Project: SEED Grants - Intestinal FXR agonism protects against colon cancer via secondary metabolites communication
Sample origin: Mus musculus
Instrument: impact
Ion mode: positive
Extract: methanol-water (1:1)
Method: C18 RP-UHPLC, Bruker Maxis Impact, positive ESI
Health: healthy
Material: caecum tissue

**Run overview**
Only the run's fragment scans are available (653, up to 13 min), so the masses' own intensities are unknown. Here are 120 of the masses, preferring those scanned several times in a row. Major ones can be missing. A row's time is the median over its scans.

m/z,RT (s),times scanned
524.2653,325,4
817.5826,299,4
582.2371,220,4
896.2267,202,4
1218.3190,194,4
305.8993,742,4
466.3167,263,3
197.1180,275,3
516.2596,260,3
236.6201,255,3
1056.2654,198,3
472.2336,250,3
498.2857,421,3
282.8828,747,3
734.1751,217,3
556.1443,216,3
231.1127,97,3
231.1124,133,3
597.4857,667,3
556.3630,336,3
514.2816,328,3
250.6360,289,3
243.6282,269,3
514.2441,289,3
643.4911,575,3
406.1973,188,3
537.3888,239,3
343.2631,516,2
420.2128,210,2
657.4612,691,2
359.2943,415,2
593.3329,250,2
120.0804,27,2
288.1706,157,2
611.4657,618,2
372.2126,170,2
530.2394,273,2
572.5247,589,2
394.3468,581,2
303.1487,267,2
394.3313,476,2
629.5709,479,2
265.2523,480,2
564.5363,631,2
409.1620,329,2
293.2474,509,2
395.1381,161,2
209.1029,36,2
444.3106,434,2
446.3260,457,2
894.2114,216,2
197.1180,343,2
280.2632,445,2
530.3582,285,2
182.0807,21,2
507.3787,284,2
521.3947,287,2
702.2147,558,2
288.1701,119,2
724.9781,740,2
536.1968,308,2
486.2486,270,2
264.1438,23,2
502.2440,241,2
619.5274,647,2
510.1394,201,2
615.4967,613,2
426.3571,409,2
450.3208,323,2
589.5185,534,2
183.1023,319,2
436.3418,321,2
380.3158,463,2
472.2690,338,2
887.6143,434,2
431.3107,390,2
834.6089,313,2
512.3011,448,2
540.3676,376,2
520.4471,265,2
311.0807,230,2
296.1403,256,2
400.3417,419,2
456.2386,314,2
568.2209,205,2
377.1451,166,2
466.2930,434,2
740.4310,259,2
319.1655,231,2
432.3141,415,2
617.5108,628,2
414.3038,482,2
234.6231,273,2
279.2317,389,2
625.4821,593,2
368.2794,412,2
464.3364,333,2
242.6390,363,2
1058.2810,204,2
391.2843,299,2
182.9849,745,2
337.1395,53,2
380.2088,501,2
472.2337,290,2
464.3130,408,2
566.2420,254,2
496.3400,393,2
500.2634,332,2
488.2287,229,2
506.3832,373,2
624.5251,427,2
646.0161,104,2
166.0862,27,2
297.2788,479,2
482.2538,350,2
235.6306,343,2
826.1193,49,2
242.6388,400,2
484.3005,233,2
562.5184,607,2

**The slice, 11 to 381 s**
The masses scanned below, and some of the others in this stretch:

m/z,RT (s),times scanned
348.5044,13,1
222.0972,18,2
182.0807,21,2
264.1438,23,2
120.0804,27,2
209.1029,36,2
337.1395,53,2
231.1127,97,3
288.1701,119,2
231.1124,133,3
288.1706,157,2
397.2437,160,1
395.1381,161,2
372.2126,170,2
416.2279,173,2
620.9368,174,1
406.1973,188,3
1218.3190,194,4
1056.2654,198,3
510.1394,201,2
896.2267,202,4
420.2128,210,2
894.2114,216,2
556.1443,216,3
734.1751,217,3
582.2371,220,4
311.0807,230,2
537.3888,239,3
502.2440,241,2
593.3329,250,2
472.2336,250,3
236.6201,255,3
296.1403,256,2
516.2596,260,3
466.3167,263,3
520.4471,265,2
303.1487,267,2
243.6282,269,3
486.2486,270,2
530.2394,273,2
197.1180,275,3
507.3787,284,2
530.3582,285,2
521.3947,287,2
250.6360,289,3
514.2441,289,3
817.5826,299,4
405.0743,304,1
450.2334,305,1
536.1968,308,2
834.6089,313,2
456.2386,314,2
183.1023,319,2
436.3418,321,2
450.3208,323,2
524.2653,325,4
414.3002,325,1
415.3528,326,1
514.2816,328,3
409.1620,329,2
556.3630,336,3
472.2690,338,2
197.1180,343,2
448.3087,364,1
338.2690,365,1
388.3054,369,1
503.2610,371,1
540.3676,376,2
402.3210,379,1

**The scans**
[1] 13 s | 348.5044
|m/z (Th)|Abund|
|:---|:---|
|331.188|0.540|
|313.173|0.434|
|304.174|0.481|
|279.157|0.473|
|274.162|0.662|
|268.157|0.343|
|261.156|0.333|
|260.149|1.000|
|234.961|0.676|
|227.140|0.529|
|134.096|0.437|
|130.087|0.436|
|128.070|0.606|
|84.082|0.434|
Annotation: By mass alone: 134.096 C9H12N+, 130.087 C6H12NO2+.

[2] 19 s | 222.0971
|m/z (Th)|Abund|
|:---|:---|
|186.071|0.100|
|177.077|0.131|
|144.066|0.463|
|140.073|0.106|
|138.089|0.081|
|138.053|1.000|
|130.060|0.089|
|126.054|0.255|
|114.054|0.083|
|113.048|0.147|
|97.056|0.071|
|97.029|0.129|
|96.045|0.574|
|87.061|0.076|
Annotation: The ion is C8H16NO6+. Likely class: Organooxygen compounds.
Peak assignments:
  m/z 144.066 C6H10NO3+
  m/z 126.054 C6H8NO2+
  m/z 97.029 C5H5O2+
  m/z 96.045 C5H6NO+

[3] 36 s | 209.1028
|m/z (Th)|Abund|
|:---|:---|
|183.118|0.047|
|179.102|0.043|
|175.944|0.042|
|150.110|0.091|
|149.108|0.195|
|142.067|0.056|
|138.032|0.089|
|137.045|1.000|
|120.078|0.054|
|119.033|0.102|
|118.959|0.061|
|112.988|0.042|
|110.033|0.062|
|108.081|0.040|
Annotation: Likely formula C9H12N4O2 ([M+H]+, ion C9H13N4O2+). Likely class: Imidazopyrimidines. This scan alone may not settle the call.
Peak assignments:
  m/z 137.045 C5H5N4O+
  m/z 108.081 C7H10N+

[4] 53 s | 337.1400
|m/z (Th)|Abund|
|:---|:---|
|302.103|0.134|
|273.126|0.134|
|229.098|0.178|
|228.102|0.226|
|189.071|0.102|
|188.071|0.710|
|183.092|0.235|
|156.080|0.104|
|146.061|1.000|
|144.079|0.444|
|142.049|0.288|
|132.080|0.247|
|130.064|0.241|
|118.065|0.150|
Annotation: Likely formula C16H20N2O6 ([M+H]+, ion C16H21N2O6+). This scan alone may not settle the call.
Ranked candidates for C16H20N2O6 [M+H]+:
  NC(Cc1cn(C2OCC(O)C(O)C2O)c2ccccc12)C(=O)O: 0.12
  NC(Cc1c(C2OCC(O)C(O)C2O)[nH]c2ccccc12)C(=O)O: 0.03
  none of these: 0.85
Peak assignments:
  m/z 183.092 C12H11N2+
  m/z 156.080 C11H10N+
  m/z 146.061 C9H8NO+
  m/z 142.049 C6H8NO3+
  m/z 132.080 C9H10N+
  m/z 130.064 C9H8N+
  m/z 118.065 C8H8N+

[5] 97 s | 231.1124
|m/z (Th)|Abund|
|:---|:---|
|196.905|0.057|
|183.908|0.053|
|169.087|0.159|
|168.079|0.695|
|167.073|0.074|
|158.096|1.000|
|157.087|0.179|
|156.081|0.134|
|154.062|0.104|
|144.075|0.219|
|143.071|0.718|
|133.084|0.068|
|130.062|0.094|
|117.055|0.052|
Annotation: The ion is C13H15N2O2+. This scan alone may not settle the call.

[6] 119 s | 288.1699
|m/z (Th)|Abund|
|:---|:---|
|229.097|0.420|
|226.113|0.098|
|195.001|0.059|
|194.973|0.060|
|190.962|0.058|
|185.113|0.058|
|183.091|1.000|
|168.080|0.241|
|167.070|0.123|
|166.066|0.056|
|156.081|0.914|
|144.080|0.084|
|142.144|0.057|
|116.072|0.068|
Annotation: Likely formula C16H21N3O2 ([M+H]+, ion C16H22N3O2+). This scan alone may not settle the call.
Peak assignments:
  m/z 229.097 C13H13N2O2+
  m/z 183.091 C12H11N2+
  m/z 168.080 C12H10N+
  m/z 156.081 C11H10N+
  m/z 144.080 C10H10N+

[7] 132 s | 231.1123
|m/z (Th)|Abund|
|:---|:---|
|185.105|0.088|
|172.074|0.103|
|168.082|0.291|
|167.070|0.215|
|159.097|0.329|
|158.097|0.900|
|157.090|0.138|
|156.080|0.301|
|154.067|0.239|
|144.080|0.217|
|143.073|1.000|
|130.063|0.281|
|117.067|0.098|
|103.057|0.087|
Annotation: [M+H]+ of C13H14N2O2, probably Tetrahydroharman-3-carboxylic acid, CC1NC(C(=O)O)Cc2c1[nH]c1ccccc21. Likely class: Harmala alkaloids. This scan alone may not settle the call.
Ranked candidates for C13H14N2O2 [M+H]+:
  Tetrahydroharman-3-carboxylic acid, CC1NC(C(=O)O)Cc2c1[nH]c1ccccc21: 0.80
  none of these: 0.20
Peak assignments:
  m/z 158.097 C11H12N+
  m/z 156.080 C11H10N+
  m/z 144.080 C10H10N+
  m/z 143.073 C10H9N+•

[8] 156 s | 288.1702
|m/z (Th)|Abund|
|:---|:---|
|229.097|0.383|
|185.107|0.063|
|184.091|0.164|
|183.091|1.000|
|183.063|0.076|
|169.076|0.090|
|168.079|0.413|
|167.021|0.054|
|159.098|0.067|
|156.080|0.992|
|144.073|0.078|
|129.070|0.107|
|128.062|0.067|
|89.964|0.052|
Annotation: Likely formula C16H21N3O2 ([M+H]+, ion C16H22N3O2+). This scan alone may not settle the call.
Ranked candidates for C16H21N3O2 [M+H]+:
  Zolmitriptan, CN(C)CCc1c[nH]c2ccc(CC3COC(=O)N3)cc12: 0.20
  none of these: 0.80
Peak assignments:
  m/z 229.097 C13H13N2O2+
  m/z 185.107 C12H13N2+
  m/z 183.091 C12H11N2+
  m/z 169.076 C11H9N2+
  m/z 156.080 C11H10N+
  m/z 129.070 C10H9+

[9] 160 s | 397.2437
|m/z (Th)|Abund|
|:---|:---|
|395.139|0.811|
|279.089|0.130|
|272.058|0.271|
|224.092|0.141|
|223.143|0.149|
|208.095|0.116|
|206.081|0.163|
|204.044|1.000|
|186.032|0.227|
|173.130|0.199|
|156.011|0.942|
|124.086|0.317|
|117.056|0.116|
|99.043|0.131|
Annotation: By mass alone: 124.086 C6H10N3+, 99.043 C5H7O2+.

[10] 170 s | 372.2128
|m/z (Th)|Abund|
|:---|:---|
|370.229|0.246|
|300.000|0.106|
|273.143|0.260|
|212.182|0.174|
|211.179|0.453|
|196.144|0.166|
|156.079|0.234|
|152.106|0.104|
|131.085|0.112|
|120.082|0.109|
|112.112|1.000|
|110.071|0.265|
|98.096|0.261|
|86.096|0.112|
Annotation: Formula candidates: C17H30N3O6+ 0.35. By mass alone: 152.106 C9H14NO+, 131.085 C10H11+, 112.112 C7H14N+, 110.071 C5H8N3+, 98.096 C6H12N+, 86.096 C5H12N+. Commonly read as 110.071 (histidine immonium), though other structures fit.

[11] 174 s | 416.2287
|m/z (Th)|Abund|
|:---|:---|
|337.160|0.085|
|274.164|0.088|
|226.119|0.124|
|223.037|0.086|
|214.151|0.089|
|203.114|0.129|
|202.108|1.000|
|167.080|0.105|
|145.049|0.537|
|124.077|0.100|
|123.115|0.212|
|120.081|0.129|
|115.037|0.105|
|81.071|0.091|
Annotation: Ion formula probably C21H30N5O4+. This scan alone may not settle the call.
Ranked candidates for C21H29N5O4 [M+H]+:
  CC(C)CC(NC(=O)C(Cc1ccccc1)NC(=O)C(N)Cc1cnc[nH]1)C(=O)O: 0.10
  CCC(C)C(NC(=O)C(Cc1ccccc1)NC(=O)C(N)Cc1cnc[nH]1)C(=O)O: 0.08
  CC(C)CC(NC(=O)C(Cc1cnc[nH]1)NC(=O)C(N)Cc1ccccc1)C(=O)O: 0.07
  CCC(C)C(NC(=O)C(Cc1cnc[nH]1)NC(=O)C(N)Cc1ccccc1)C(=O)O: 0.04
  none of these: 0.71
Peak assignments:
  m/z 226.119 C12H18O4+•
  m/z 202.108 C10H12N5+
  m/z 145.049 C6H9O4+
  m/z 120.081 C8H10N+

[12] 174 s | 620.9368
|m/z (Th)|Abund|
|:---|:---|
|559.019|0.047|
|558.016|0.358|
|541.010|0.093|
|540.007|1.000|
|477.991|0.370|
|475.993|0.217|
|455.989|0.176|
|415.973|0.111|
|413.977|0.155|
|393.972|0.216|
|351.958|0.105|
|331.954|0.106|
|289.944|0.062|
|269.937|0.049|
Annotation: Likely inorganic or metal-containing ion.

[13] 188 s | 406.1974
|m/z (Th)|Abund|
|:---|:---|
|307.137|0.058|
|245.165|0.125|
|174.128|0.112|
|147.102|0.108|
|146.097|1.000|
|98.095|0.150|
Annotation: Ion formula probably C20H28N3O6+.
Peak assignments:
  m/z 245.165 C15H21N2O+
  m/z 174.128 C12H16N+
  m/z 146.097 C10H12N+
  m/z 98.095 C6H12N+

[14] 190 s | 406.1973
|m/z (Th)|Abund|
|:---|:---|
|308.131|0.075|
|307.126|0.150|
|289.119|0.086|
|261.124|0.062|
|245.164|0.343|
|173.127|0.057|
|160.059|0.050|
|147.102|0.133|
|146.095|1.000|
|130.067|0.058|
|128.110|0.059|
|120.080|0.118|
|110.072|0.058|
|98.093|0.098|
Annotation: Likely formula C20H27N3O6 ([M+H]+, ion C20H28N3O6+).

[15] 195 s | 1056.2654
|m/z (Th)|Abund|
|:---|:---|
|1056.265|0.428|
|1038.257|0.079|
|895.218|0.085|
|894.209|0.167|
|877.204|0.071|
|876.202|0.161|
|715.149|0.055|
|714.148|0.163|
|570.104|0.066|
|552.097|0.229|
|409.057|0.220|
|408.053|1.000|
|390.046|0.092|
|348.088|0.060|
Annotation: Losses from the precursor: C6H10O5 to 894.209, C6H12O6 to 876.202.

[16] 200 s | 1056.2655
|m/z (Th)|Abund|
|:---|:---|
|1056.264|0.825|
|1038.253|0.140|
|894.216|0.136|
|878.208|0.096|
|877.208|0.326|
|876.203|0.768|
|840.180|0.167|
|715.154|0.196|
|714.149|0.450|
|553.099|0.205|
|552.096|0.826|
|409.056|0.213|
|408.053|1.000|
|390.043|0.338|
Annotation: Losses from the precursor: H2O to 1038.253, C6H12O6 to 876.203.

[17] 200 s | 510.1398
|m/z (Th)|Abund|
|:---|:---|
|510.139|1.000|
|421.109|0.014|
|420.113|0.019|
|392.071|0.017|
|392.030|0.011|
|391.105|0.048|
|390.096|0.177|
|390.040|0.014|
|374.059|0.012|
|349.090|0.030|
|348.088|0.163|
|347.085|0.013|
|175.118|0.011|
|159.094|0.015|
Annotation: Not annotated.

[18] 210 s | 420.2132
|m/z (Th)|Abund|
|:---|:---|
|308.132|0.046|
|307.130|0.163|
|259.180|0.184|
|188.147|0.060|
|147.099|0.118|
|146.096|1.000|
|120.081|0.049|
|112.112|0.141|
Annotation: Ion formula probably C21H30N3O6+.
Peak assignments:
  m/z 307.130 C18H17N3O2+•
  m/z 259.180 C16H23N2O+
  m/z 146.096 C10H12N+
  m/z 120.081 C8H10N+
  m/z 112.112 C7H14N+

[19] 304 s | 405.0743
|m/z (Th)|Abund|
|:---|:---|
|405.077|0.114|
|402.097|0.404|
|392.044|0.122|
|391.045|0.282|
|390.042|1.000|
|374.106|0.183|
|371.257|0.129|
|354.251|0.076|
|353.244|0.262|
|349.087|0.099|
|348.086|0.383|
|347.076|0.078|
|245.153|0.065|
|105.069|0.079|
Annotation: By mass alone: 105.069 C8H9+.

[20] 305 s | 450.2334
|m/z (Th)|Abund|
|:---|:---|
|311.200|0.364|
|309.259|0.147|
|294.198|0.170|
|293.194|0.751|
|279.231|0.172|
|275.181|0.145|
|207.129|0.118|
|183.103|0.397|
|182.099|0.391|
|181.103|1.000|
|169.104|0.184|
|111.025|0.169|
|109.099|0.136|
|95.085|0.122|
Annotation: By mass alone: 95.085 C7H11+.

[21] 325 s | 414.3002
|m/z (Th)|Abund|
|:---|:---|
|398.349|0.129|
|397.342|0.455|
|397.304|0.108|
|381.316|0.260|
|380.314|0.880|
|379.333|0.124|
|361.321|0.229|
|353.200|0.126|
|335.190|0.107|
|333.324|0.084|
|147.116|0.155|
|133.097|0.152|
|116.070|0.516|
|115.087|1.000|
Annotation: Ion formula probably C26H40NO3+. May be an in-source fragment. Some main peaks are unassigned, so the spectrum may be mixed.

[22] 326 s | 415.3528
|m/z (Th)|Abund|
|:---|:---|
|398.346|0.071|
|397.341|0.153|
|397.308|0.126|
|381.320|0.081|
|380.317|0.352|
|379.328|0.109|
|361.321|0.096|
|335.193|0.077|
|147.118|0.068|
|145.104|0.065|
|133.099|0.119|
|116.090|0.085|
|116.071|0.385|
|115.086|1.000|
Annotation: Likely formula C23H46N2O4 ([M+H]+, ion C23H47N2O4+). This scan alone may not settle the call.
Peak assignments:
  m/z 397.341 C23H45N2O3+
  m/z 361.321 C23H41N2O+
  m/z 116.071 C5H10NO2+
  m/z 115.086 C5H11N2O+

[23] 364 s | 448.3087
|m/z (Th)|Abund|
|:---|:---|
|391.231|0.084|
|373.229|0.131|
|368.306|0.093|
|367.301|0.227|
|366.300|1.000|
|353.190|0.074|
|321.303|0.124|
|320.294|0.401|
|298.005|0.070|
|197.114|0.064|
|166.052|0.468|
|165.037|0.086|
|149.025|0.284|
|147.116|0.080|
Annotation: Ion formula probably C23H46NO5S+.
Peak assignments:
  m/z 366.300 C22H40NO3+
  m/z 320.294 C21H38NO+
  m/z 166.052 C5H12NO3S+
  m/z 165.037 C9H9OS+
  m/z 147.116 C11H15+

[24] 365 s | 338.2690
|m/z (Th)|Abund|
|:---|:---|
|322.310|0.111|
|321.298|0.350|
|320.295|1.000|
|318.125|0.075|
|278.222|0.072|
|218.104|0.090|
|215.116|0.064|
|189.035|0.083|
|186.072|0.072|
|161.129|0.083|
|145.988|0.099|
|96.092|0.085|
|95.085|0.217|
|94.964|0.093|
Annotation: Ion formula probably C20H36NO3+. Some main peaks are unassigned, so the spectrum may be mixed.

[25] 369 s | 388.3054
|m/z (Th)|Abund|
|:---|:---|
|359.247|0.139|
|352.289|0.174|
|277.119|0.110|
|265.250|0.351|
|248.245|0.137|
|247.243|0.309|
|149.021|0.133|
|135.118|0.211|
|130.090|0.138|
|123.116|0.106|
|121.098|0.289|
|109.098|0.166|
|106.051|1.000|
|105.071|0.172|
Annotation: The ion is C21H42NO5+.

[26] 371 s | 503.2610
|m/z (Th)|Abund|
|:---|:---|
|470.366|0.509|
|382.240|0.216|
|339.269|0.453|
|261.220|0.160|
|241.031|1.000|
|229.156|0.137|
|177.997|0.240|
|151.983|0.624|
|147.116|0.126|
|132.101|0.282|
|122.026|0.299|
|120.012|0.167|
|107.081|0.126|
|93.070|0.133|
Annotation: By mass alone: 147.116 C11H15+, 107.081 C3H11N2O2+, 93.070 C7H9+.

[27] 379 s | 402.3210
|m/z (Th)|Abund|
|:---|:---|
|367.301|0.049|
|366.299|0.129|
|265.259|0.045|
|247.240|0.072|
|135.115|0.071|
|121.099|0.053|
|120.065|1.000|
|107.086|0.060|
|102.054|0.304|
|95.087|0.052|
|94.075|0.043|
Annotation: Likely formula C22H43NO5 ([M+H]+, ion C22H44NO5+). Likely class: Carboxylic acids and derivatives.
Peak assignments:
  m/z 366.299 C22H40NO3+
  m/z 120.065 C4H10NO3+
  m/z 107.086 C8H11+
  m/z 102.054 C4H8NO2+

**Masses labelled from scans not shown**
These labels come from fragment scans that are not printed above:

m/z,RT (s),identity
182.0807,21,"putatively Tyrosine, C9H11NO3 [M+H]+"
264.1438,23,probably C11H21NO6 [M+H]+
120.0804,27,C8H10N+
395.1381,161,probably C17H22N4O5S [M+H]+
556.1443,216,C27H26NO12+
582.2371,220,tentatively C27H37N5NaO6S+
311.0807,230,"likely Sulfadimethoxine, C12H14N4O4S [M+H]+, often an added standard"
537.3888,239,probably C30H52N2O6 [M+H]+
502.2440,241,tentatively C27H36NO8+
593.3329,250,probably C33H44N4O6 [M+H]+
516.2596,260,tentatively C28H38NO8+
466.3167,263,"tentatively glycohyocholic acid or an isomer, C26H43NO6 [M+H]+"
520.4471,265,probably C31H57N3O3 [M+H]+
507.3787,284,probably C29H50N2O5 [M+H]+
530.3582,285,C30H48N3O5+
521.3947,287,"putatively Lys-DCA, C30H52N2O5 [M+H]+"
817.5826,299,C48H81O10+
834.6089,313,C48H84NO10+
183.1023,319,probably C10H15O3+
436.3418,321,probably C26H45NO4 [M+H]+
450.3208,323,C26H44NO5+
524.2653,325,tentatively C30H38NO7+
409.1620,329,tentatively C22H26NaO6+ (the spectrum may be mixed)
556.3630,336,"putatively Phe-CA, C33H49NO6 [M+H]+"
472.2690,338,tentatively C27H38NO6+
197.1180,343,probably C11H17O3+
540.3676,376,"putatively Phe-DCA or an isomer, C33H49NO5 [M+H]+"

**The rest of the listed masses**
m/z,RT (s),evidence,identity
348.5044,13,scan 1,not assigned
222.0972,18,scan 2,C8H16NO6+
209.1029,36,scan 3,probably C9H12N4O2 [M+H]+
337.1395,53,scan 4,probably C16H20N2O6 [M+H]+
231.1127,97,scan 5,probably C13H15N2O2+
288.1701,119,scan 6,probably C16H21N3O2 [M+H]+
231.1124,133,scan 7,"likely Tetrahydroharman-3-carboxylic acid, C13H14N2O2 [M+H]+"
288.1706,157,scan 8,probably C16H21N3O2 [M+H]+
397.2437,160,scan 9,not assigned
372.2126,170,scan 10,not assigned
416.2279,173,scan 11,tentatively C21H30N5O4+
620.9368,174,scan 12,probably an inorganic or metal-containing ion
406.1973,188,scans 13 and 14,probably C20H27N3O6 [M+H]+
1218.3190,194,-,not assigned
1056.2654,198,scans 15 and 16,not assigned
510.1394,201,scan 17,not assigned
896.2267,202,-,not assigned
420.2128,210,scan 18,tentatively C21H30N3O6+
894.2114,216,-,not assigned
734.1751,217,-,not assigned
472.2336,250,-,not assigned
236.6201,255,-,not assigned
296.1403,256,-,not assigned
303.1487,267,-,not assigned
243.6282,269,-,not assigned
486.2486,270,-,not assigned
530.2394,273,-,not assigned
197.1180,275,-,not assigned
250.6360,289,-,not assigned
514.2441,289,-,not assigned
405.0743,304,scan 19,not assigned
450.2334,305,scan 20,not assigned
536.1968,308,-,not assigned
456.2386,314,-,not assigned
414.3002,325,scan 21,tentatively C26H40NO3+ (the spectrum may be mixed)
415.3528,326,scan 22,probably C23H46N2O4 [M+H]+
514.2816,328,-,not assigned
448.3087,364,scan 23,tentatively C23H46NO5S+
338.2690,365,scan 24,tentatively C20H36NO3+ (the spectrum may be mixed)
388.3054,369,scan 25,probably C21H42NO5+
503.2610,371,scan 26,not assigned
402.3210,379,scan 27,probably C22H43NO5 [M+H]+